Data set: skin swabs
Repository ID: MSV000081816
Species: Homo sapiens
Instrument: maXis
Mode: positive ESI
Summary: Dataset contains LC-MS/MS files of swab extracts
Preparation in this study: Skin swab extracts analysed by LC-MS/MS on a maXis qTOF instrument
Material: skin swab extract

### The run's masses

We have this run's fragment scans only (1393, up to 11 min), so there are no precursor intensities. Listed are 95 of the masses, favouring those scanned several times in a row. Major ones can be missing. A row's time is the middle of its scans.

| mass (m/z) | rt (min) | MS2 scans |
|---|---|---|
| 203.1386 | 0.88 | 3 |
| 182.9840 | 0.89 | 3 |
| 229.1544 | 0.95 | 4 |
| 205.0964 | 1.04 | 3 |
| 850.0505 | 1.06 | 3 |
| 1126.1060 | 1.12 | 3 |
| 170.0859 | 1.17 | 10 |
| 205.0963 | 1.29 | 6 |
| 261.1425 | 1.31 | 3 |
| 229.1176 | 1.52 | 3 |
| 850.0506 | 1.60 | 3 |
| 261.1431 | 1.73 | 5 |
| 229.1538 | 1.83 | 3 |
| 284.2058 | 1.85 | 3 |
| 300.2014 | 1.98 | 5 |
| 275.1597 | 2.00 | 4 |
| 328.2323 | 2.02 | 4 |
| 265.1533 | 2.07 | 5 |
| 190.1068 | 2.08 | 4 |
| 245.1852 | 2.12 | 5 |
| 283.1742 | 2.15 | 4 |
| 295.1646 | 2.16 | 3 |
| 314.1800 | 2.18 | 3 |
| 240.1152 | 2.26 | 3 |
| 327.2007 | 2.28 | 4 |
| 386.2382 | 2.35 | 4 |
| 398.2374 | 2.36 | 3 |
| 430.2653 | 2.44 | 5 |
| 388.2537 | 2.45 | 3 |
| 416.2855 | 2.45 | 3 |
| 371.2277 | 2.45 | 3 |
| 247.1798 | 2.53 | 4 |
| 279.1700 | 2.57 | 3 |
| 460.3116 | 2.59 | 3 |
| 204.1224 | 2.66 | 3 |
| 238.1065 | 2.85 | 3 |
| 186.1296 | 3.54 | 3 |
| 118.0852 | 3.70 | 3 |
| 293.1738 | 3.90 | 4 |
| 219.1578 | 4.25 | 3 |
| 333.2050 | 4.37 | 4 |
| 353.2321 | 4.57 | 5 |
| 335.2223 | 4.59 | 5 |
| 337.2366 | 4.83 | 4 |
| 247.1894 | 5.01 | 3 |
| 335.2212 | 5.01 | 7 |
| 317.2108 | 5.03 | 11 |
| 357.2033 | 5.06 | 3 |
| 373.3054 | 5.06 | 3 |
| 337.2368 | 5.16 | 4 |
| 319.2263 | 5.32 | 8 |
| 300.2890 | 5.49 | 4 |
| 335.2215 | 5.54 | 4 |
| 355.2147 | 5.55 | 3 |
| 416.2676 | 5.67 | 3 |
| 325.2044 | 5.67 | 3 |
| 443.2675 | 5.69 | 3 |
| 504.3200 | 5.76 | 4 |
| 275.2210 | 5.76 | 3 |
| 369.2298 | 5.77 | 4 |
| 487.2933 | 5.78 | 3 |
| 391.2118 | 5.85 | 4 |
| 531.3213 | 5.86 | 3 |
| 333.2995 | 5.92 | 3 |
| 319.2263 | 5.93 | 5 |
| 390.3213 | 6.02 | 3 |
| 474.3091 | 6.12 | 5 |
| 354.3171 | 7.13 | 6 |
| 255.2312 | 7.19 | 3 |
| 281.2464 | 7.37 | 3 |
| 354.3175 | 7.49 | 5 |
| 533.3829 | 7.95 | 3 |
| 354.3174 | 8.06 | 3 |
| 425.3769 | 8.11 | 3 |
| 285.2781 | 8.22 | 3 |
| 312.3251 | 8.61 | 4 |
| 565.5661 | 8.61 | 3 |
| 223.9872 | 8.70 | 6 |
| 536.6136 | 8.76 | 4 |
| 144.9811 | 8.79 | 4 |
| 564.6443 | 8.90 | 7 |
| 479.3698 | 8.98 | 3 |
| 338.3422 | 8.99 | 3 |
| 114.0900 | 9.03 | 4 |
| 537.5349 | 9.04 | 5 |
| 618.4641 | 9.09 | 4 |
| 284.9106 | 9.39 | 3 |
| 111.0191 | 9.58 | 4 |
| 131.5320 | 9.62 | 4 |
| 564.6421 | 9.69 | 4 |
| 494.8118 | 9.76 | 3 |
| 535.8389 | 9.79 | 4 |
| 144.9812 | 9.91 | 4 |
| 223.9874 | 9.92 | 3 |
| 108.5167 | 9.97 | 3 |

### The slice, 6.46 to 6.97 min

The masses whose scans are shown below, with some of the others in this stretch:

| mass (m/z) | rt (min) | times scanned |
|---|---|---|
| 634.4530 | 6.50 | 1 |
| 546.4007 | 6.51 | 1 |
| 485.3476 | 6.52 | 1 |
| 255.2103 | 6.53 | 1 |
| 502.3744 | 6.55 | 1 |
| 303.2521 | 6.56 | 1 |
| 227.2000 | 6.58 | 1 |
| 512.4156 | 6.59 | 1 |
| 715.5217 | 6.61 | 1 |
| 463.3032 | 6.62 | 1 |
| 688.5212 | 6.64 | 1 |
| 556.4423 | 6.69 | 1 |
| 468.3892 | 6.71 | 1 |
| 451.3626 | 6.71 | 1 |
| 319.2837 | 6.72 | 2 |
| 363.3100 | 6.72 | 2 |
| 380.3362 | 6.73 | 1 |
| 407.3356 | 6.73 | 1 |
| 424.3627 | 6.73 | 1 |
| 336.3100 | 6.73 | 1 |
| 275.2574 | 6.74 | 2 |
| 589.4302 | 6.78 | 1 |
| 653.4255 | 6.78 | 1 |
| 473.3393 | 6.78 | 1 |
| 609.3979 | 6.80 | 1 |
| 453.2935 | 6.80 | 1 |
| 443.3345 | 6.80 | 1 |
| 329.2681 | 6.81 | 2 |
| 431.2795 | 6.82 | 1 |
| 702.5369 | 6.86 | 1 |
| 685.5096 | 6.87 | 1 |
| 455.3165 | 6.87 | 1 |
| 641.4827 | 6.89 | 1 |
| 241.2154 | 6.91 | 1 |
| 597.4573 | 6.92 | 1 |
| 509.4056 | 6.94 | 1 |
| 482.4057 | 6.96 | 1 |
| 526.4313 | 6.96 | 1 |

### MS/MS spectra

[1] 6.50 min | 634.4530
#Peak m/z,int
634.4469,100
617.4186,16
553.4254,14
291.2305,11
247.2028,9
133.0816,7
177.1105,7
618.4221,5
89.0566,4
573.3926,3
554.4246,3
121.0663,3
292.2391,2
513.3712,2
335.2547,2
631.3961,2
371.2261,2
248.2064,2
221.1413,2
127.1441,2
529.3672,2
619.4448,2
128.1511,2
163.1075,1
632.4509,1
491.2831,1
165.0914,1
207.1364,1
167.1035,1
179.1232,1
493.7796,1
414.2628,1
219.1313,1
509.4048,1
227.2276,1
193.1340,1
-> Ion formula C33H64NO10+; adduct and structure open.
Annotated peaks:
634.4469 C33H64NO10+ precursor
617.4186 C33H61O10+ loss of NH3
573.3926 C31H57O9+ loss of C2H7NO
554.4246 C28H60NO9+ loss of C5H4O
553.4254 C29H61O9+ loss of C4H3NO
529.3672 C29H53O8+
509.4048 C27H57O8+
491.2831 C24H43O10+
371.2261 C16H35O9+
335.2547 C21H35O3+
291.2305 C19H31O2+
247.2028 C17H27O+
207.1364 C13H19O2+
177.1105 C8H17O4+
165.0914 C10H13O2+
121.0663 C8H9O+

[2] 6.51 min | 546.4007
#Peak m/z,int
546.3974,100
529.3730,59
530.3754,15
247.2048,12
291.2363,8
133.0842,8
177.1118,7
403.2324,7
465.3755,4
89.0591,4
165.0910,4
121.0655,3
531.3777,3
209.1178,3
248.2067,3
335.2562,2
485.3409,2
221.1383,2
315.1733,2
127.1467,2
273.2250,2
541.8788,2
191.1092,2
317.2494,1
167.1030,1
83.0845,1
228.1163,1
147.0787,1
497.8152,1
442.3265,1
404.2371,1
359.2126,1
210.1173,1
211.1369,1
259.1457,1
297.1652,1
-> Ion C29H56NO8+, likely [M+NH4]+ of C29H52O8; structure open.
Annotated peaks:
546.3974 C29H56NO8+ precursor
529.3730 C29H53O8+ loss of NH3
465.3755 C25H53O7+ loss of C4H3NO
403.2324 C20H35O8+
247.2048 C17H27O+
209.1178 C12H17O3+
165.0910 C10H13O2+
121.0655 C8H9O+
Ranked candidates for C29H52O8 [M+NH4]+:
CCCCCCC(C)(C)c1ccc(OCCOCCOCCOCCOCCOCCOCCO)cc1 (0.31)
CCCCCCCCCc1ccc(OCCOCCOCCOCCOCCOCCOCCO)cc1 (0.15)
CCC(C)CCC(CC)c1ccc(OCCOCCOCCOCCOCCOCCOCCO)cc1 (0.05)
CC(C)CCCCCCc1ccc(OCCOCCOCCOCCOCCOCCOCCO)cc1 (0.04)
something else (0.45)

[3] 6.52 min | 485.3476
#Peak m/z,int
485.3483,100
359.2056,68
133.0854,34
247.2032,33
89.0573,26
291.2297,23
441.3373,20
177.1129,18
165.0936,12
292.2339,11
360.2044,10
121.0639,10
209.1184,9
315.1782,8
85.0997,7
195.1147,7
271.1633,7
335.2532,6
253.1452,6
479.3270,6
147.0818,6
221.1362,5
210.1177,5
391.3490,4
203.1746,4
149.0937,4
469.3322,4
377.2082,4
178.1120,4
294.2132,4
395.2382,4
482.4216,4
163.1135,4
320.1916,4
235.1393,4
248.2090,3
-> Ion C27H49O7+, likely [M+H]+ of C27H48O7; structure open. Class: Benzene and substituted derivatives.
Annotated peaks:
485.3483 C27H49O7+ precursor
359.2056 C18H31O7+
315.1782 C16H27O6+
291.2297 C19H31O2+
253.1452 C14H21O4+
247.2032 C17H27O+
209.1184 C12H17O3+
195.1147 C15H15+
163.1135 C11H15O+
147.0818 C10H11O+
121.0639 C8H9O+
85.0997 C6H13+
Ranked candidates for C27H48O7 [M+H]+:
CCCCCCC(C)(C)c1ccc(OCCOCCOCCOCCOCCOCCO)cc1 (0.26)
CCCCCCCCCc1ccc(OCCOCCOCCOCCOCCOCCO)cc1 (0.05)
something else (0.69)

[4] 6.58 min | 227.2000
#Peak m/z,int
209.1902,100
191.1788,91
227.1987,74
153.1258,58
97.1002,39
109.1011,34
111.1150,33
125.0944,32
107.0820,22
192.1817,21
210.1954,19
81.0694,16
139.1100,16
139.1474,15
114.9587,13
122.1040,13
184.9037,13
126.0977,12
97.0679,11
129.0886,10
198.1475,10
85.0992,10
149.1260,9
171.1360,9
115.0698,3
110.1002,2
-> Ion C14H27O2+, likely [M+H]+ of C14H26O2; structure open.
Annotated peaks:
227.1987 C14H27O2+ precursor
209.1902 C14H25O+ loss of H2O
191.1788 C14H23+ loss of 2 H2O
171.1360 C10H19O2+ loss of C4H8
153.1258 C10H17O+ loss of C4H10O
139.1474 C10H19+ loss of C4H8O2
139.1100 C9H15O+ loss of C5H12O
125.0944 C8H13O+
111.1150 C8H15+
109.1011 C8H13+
97.1002 C7H13+
85.0992 C6H13+
81.0694 C6H9+
Ranked candidates for C14H26O2 [M+H]+:
delta-Tetradecalactone, CCCCCCCCCC1CCCC(=O)O1 (0.20)
gamma-Tetradecalactone, CCCCCCCCCCC1CCC(=O)O1 (0.05)
something else (0.75)

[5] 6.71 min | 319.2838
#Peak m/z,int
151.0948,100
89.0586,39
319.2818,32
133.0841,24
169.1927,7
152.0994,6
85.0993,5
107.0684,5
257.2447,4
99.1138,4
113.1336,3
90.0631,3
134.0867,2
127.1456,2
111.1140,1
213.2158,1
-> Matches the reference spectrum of Triethylene Glycol Monododecyl Ether. Formula C18H38O4, ion [M+H]+, structure C(C)CCCCCCCCCCOCCOCCOCCO. Chain, branch and double-bond positions are not determined.
Annotated peaks:
319.2818 C18H39O4+ precursor
151.0948 C6H15O4+
113.1336 C8H17+
107.0684 C4H11O3+
85.0993 C6H13+

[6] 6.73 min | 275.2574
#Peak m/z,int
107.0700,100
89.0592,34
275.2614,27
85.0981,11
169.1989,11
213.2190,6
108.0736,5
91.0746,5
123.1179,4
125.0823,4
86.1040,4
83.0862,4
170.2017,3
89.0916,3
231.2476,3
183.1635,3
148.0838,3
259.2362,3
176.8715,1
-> Likely 2-(2-dodecoxyethoxy)ethanol, CCCCCCCCCCCCOCCOCCO or a close isomer (C16H34O3, [M+H]+). Class: Organooxygen compounds.
Annotated peaks:
213.2190 C14H29O+ loss of C2H6O2
123.1179 C9H15+
107.0700 C4H11O3+
91.0746 C4H11O2+

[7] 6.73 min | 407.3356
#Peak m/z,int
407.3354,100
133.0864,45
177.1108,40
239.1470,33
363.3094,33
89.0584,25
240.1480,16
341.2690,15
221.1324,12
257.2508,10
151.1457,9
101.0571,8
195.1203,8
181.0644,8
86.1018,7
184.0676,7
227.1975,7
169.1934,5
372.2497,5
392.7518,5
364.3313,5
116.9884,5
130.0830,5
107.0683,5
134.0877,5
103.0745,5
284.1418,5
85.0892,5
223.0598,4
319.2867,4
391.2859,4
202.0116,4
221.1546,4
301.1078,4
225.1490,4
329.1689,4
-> Tentatively Laureth-5, CCCCCCCCCCCCOCCOCCOCCOCCOCCO or a related isomer (C22H46O6, [M+H]+).
Annotated peaks:
407.3354 C22H47O6+ precursor
363.3094 C20H43O5+ loss of C2H4O
341.2690 C20H37O4+
319.2867 C18H39O4+ loss of C4H8O2
239.1470 C10H23O6+
221.1546 C14H21O2+
195.1203 C8H19O5+
169.1934 C12H25+
107.0683 C4H11O3+
103.0745 C5H11O2+
Ranked candidates for C22H46O6 [M+H]+:
Laureth-5, CCCCCCCCCCCCOCCOCCOCCOCCOCCO (0.31)
CCCCCCCCCC(C)COCCOCCOCCOCCOCCO (0.05)
CCCCCCCCC(C)CCOCCOCCOCCOCCOCCO (0.05)
CCCCCC(C)CCCCCOCCOCCOCCOCCOCCO (0.04)
CCCCCCCC(C)CCCOCCOCCOCCOCCOCCO (0.03)
something else (0.52)

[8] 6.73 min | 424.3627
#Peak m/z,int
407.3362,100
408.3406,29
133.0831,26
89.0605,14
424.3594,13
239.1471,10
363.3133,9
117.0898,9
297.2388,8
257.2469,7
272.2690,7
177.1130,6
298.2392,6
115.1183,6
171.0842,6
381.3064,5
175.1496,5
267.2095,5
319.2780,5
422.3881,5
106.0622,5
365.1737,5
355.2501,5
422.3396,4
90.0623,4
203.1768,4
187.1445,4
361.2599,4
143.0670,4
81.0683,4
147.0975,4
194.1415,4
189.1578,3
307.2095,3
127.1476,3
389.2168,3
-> Comes out with scan 7, and together they fit one molecule, C22H46O6, as [M+H]+ there and [M+NH4]+ here. Likely Laureth-5, CCCCCCCCCCCCOCCOCCOCCOCCOCCO or a close isomer (C22H46O6, [M+NH4]+).
Annotated peaks:
424.3594 C22H50NO6+ precursor
407.3362 C22H47O6+ loss of NH3
363.3133 C20H43O5+ loss of C2H7NO
239.1471 C10H23O6+
175.1496 C13H19+
117.0898 C6H13O2+

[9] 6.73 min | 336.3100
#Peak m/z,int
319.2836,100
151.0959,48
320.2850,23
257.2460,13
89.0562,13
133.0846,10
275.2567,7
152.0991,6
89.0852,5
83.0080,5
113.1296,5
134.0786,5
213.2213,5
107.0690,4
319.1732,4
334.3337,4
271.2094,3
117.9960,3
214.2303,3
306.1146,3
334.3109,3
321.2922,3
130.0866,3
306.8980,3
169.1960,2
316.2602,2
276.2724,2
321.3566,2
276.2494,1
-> Comes out with scan 5, and the two masses fit one molecule, C18H38O4, as [M+H]+ there and [M+NH4]+ here. Likely Triethylene Glycol Monododecyl Ether, CCCCCCCCCCCCOCCOCCOCCO or a close isomer (C18H38O4, [M+NH4]+).
Annotated peaks:
319.2836 C18H39O4+ loss of NH3
275.2567 C16H35O3+ loss of C2H7NO
257.2460 C16H33O2+
151.0959 C6H15O4+
107.0690 C4H11O3+

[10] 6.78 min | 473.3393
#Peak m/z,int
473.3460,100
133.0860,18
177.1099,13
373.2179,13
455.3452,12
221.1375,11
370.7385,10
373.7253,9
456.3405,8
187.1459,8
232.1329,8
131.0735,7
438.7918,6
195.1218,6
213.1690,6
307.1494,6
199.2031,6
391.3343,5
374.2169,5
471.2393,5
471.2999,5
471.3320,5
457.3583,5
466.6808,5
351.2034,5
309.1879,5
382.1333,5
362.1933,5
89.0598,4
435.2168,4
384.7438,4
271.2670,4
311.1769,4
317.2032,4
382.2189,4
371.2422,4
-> Tentative composition C24H50NaO7+. This ion alone may not settle the call.

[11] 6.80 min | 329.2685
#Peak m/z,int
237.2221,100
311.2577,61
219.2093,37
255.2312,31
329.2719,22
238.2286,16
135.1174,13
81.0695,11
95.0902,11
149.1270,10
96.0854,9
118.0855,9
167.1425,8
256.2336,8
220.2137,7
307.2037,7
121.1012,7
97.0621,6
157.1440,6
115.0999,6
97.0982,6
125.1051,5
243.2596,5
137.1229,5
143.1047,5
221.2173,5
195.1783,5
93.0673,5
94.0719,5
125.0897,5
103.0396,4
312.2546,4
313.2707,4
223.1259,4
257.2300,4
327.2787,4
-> Ion C19H37O4+, likely [M+H]+ of C19H36O4; structure open.
Annotated peaks:
329.2719 C19H37O4+ precursor
311.2577 C19H35O3+ loss of H2O
255.2312 C16H31O2+ loss of C3H6O2
237.2221 C16H29O+ loss of C3H8O3
219.2093 C16H27+
167.1425 C11H19O+
143.1047 C8H15O2+
135.1174 C10H15+
121.1012 C9H13+
103.0396 C4H7O3+
81.0695 C6H9+

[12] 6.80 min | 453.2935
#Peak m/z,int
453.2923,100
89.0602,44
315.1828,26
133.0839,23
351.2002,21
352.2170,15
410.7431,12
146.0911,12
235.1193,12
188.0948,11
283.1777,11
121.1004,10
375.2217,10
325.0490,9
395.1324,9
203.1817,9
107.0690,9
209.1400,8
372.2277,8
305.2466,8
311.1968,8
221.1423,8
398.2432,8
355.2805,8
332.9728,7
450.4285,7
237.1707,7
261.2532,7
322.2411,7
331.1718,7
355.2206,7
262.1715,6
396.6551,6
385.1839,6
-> Small ions: 107.0690 C4H11O3+, 89.0602 C4H9O2+. Possible markers: 89.0602 (polyethylene glycol unit). No confident formula. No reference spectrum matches.

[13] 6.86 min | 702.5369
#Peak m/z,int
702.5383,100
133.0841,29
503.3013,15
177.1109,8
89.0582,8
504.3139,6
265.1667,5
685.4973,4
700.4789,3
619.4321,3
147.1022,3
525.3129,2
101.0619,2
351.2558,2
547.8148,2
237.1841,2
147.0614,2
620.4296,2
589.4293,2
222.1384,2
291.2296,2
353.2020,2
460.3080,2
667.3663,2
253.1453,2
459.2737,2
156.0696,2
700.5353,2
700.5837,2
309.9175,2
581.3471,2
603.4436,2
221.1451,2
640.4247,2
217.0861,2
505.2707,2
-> Tentative composition C35H76NO12+.
Annotated peaks:
702.5383 C35H76NO12+ precursor
603.4436 C33H63O9+
589.4293 C32H61O9+
503.3013 C22H47O12+
291.2296 C19H31O2+
237.1841 C15H25O2+
217.0861 C13H13O3+
177.1109 C8H17O4+
147.1022 C7H15O3+
133.0841 C6H13O3+
89.0582 C4H9O2+
Ranked candidates for C35H72O12 [M+NH4]+:
CCCCCCCCCCCCCOCCOCCOCCOCCOCCOCCOCCOCCOCCOCCOCCO (0.14)
something else (0.86)

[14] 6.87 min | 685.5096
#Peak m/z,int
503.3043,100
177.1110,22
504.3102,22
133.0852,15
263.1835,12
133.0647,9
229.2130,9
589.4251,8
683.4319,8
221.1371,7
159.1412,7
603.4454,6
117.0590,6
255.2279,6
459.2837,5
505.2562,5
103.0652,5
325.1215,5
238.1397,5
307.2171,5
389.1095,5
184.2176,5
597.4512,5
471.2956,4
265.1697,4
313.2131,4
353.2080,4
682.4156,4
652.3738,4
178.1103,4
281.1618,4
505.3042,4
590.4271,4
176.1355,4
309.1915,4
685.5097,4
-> Tentative composition C35H73O12+. This ion alone may not settle the call.
Annotated peaks:
685.5097 C35H73O12+ precursor
603.4454 C33H63O9+
597.4512 C31H65O10+ loss of C4H8O2
589.4251 C32H61O9+
503.3043 C22H47O12+
459.2837 C20H43O11+
353.2080 C23H29O3+
313.2131 C21H29O2+
281.1618 C12H25O7+
263.1835 C13H27O5+
221.1371 C10H21O5+
177.1110 C8H17O4+
133.0852 C6H13O3+
133.0647 C9H9O+

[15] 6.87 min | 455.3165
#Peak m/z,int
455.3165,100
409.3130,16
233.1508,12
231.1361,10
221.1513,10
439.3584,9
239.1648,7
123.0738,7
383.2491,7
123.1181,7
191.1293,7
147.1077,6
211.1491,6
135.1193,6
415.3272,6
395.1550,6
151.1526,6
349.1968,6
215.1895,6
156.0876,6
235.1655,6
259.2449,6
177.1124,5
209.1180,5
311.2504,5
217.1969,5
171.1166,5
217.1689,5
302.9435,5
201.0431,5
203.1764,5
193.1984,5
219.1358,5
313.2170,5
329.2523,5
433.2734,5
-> Tentative composition C29H43O4+.

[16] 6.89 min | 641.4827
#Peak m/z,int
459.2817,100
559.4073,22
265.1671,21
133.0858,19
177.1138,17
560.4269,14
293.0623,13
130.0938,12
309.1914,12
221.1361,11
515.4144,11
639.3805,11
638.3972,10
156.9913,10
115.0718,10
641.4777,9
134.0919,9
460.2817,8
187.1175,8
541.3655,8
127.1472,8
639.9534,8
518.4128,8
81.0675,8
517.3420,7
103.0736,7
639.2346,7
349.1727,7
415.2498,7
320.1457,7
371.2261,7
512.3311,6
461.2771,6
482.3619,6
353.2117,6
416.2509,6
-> Ion C33H69O11+, likely [M+H]+ of C33H68O11; structure open. This scan alone may not settle the call.
Annotated peaks:
641.4777 C33H69O11+ precursor
459.2817 C20H43O11+
415.2498 C18H39O10+
371.2261 C16H35O9+
309.1914 C14H29O7+
265.1671 C12H25O6+
221.1361 C10H21O5+
177.1138 C8H17O4+
133.0858 C6H13O3+
127.1472 C9H19+
103.0736 C5H11O2+
Ranked candidates for C33H68O11 [M+H]+:
CCCCCCCCCCCC(C)OCCOCCOCCOCCOCCOCCOCCOCCOCCOCCO (0.19)
C13-Alcohol-10-ethoxylate, CCCCCCCCCCCCCOCCOCCOCCOCCOCCOCCOCCOCCOCCOCCO (0.04)
something else (0.77)

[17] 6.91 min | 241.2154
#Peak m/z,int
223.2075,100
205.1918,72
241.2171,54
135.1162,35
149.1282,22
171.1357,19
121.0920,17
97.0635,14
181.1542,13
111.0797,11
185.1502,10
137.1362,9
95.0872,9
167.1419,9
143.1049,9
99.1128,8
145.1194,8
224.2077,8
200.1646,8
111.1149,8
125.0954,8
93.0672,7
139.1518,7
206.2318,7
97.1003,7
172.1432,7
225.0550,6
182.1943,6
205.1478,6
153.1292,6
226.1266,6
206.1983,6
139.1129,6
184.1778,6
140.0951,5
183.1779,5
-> Ion C15H29O2+, likely [M+H]+ of C15H28O2; structure open.

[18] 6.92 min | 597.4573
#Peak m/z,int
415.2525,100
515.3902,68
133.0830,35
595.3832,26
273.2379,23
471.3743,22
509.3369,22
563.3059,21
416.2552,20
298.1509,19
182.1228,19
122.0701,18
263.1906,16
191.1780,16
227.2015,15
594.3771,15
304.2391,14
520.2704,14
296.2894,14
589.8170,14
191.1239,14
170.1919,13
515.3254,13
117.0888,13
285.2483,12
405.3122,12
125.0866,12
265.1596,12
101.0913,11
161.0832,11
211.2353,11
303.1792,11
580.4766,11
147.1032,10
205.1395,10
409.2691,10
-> Tentative composition C31H65O10+. This scan alone may not settle the call. Much of the strong signal is not assigned to this ion.

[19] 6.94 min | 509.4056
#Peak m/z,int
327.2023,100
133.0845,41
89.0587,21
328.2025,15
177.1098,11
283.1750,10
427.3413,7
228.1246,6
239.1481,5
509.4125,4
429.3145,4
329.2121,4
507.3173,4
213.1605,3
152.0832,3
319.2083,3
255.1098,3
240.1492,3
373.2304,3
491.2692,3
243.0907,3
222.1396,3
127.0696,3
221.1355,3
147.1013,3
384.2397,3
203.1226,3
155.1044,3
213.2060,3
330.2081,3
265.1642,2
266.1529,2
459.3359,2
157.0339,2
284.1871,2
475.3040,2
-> Ion C27H57O8+, likely [M+H]+ of C27H56O8; structure open.
Annotated peaks:
427.3413 C25H47O5+
327.2023 C14H31O8+
283.1750 C12H27O7+
239.1481 C10H23O6+
Ranked candidates for C27H56O8 [M+H]+:
CCCCC(CCCC)(CCCC)OCCOCCOCCOCCOCCOCCOCCO (0.10)
CCCCCCCCCCCC(C)OCCOCCOCCOCCOCCOCCOCCO (in silico) (0.08)
CCCCCCCC(CCCCC)OCCOCCOCCOCCOCCOCCOCCO (0.06)
something else (0.76)

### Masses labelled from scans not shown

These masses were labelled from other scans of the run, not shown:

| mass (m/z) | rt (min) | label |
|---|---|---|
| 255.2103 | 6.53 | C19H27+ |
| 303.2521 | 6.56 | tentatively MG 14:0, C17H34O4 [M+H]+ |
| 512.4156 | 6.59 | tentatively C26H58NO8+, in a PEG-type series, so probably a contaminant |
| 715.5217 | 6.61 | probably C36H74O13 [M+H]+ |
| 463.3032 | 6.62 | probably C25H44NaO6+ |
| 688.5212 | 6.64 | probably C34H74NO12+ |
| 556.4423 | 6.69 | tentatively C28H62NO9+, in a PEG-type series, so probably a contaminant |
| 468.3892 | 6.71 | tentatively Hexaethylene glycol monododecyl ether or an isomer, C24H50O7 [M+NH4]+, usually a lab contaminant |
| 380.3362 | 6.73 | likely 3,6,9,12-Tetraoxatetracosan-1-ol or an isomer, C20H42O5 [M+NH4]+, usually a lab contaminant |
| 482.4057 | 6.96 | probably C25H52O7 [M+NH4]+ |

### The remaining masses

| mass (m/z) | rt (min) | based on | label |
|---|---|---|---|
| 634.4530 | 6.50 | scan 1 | C33H64NO10+ |
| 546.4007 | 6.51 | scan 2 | probably C29H52O8 [M+NH4]+ |
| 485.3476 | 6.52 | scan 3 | probably C27H48O7 [M+H]+ |
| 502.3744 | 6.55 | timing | probably [M+NH4]+ of the molecule that gives 485.3476 (C27H48O7) |
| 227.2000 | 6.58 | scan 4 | probably C14H26O2 [M+H]+ |
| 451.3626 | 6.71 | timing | probably [M+H]+ of the molecule that gives 468.3892 (tentatively Hexaethylene glycol monododecyl ether or an isomer), usually a lab contaminant |
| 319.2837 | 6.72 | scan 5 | putatively Triethylene Glycol Monododecyl Ether or an isomer, C18H38O4 [M+H]+, usually a lab contaminant |
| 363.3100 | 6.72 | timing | probably [M+H]+ of the molecule that gives 380.3362 (likely 3,6,9,12-Tetraoxatetracosan-1-ol or an isomer), usually a lab contaminant |
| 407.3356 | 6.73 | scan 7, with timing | probably [M+H]+ of the molecule that gives 424.3627 (likely Laureth-5 or an isomer), usually a lab contaminant |
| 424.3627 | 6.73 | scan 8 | likely Laureth-5 or an isomer, C22H46O6 [M+NH4]+, usually a lab contaminant |
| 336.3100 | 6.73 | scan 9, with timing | probably [M+NH4]+ of the molecule that gives 319.2837 (putatively Triethylene Glycol Monododecyl Ether or an isomer), usually a lab contaminant |
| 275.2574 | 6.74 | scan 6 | likely 2-(2-dodecoxyethoxy)ethanol or an isomer, C16H34O3 [M+H]+, usually a lab contaminant |
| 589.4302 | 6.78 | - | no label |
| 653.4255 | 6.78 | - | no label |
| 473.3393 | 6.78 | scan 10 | tentatively C24H50NaO7+ |
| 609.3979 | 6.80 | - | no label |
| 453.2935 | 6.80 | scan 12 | no label |
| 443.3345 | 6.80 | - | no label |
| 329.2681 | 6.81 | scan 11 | probably C19H36O4 [M+H]+ |
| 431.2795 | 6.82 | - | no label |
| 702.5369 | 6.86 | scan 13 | tentatively C35H76NO12+ |
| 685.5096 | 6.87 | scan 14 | tentatively C35H73O12+ |
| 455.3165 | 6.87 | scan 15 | tentatively C29H43O4+ |
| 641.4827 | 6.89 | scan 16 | probably C33H68O11 [M+H]+ |
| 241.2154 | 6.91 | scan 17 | probably C15H28O2 [M+H]+ |
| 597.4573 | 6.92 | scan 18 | tentatively C31H65O10+ (the spectrum may be mixed) |
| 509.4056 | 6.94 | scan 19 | probably C27H56O8 [M+H]+ |
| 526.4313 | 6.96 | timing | probably [M+NH4]+ of the molecule that gives 509.4056 (C27H56O8) |

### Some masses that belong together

- At 6.52 min, 2 masses probably come from one molecule, C27H48O7: 485.3476 [M+H]+ and 502.3744 [M+NH4]+.
- At 6.71 min, 2 masses probably come from one molecule, tentatively Hexaethylene glycol monododecyl ether or an isomer (C24H50O7), usually a lab contaminant: 468.3892 [M+NH4]+ and 451.3626 [M+H]+.
- At 6.72 min, 2 masses probably come from one molecule, putatively Triethylene Glycol Monododecyl Ether or an isomer (C18H38O4), usually a lab contaminant: 319.2837 [M+H]+ and 336.3100 [M+NH4]+.
- At 6.73 min, 2 masses probably come from one molecule, likely 3,6,9,12-Tetraoxatetracosan-1-ol or an isomer (C20H42O5), usually a lab contaminant: 380.3362 [M+NH4]+ and 363.3100 [M+H]+.
- At 6.73 min, 2 masses probably come from one molecule, likely Laureth-5 or an isomer (C22H46O6), usually a lab contaminant: 424.3627 [M+NH4]+ and 407.3356 [M+H]+.
- At 6.94 min, 2 masses probably come from one molecule, C27H56O8: 509.4056 [M+H]+ and 526.4313 [M+NH4]+.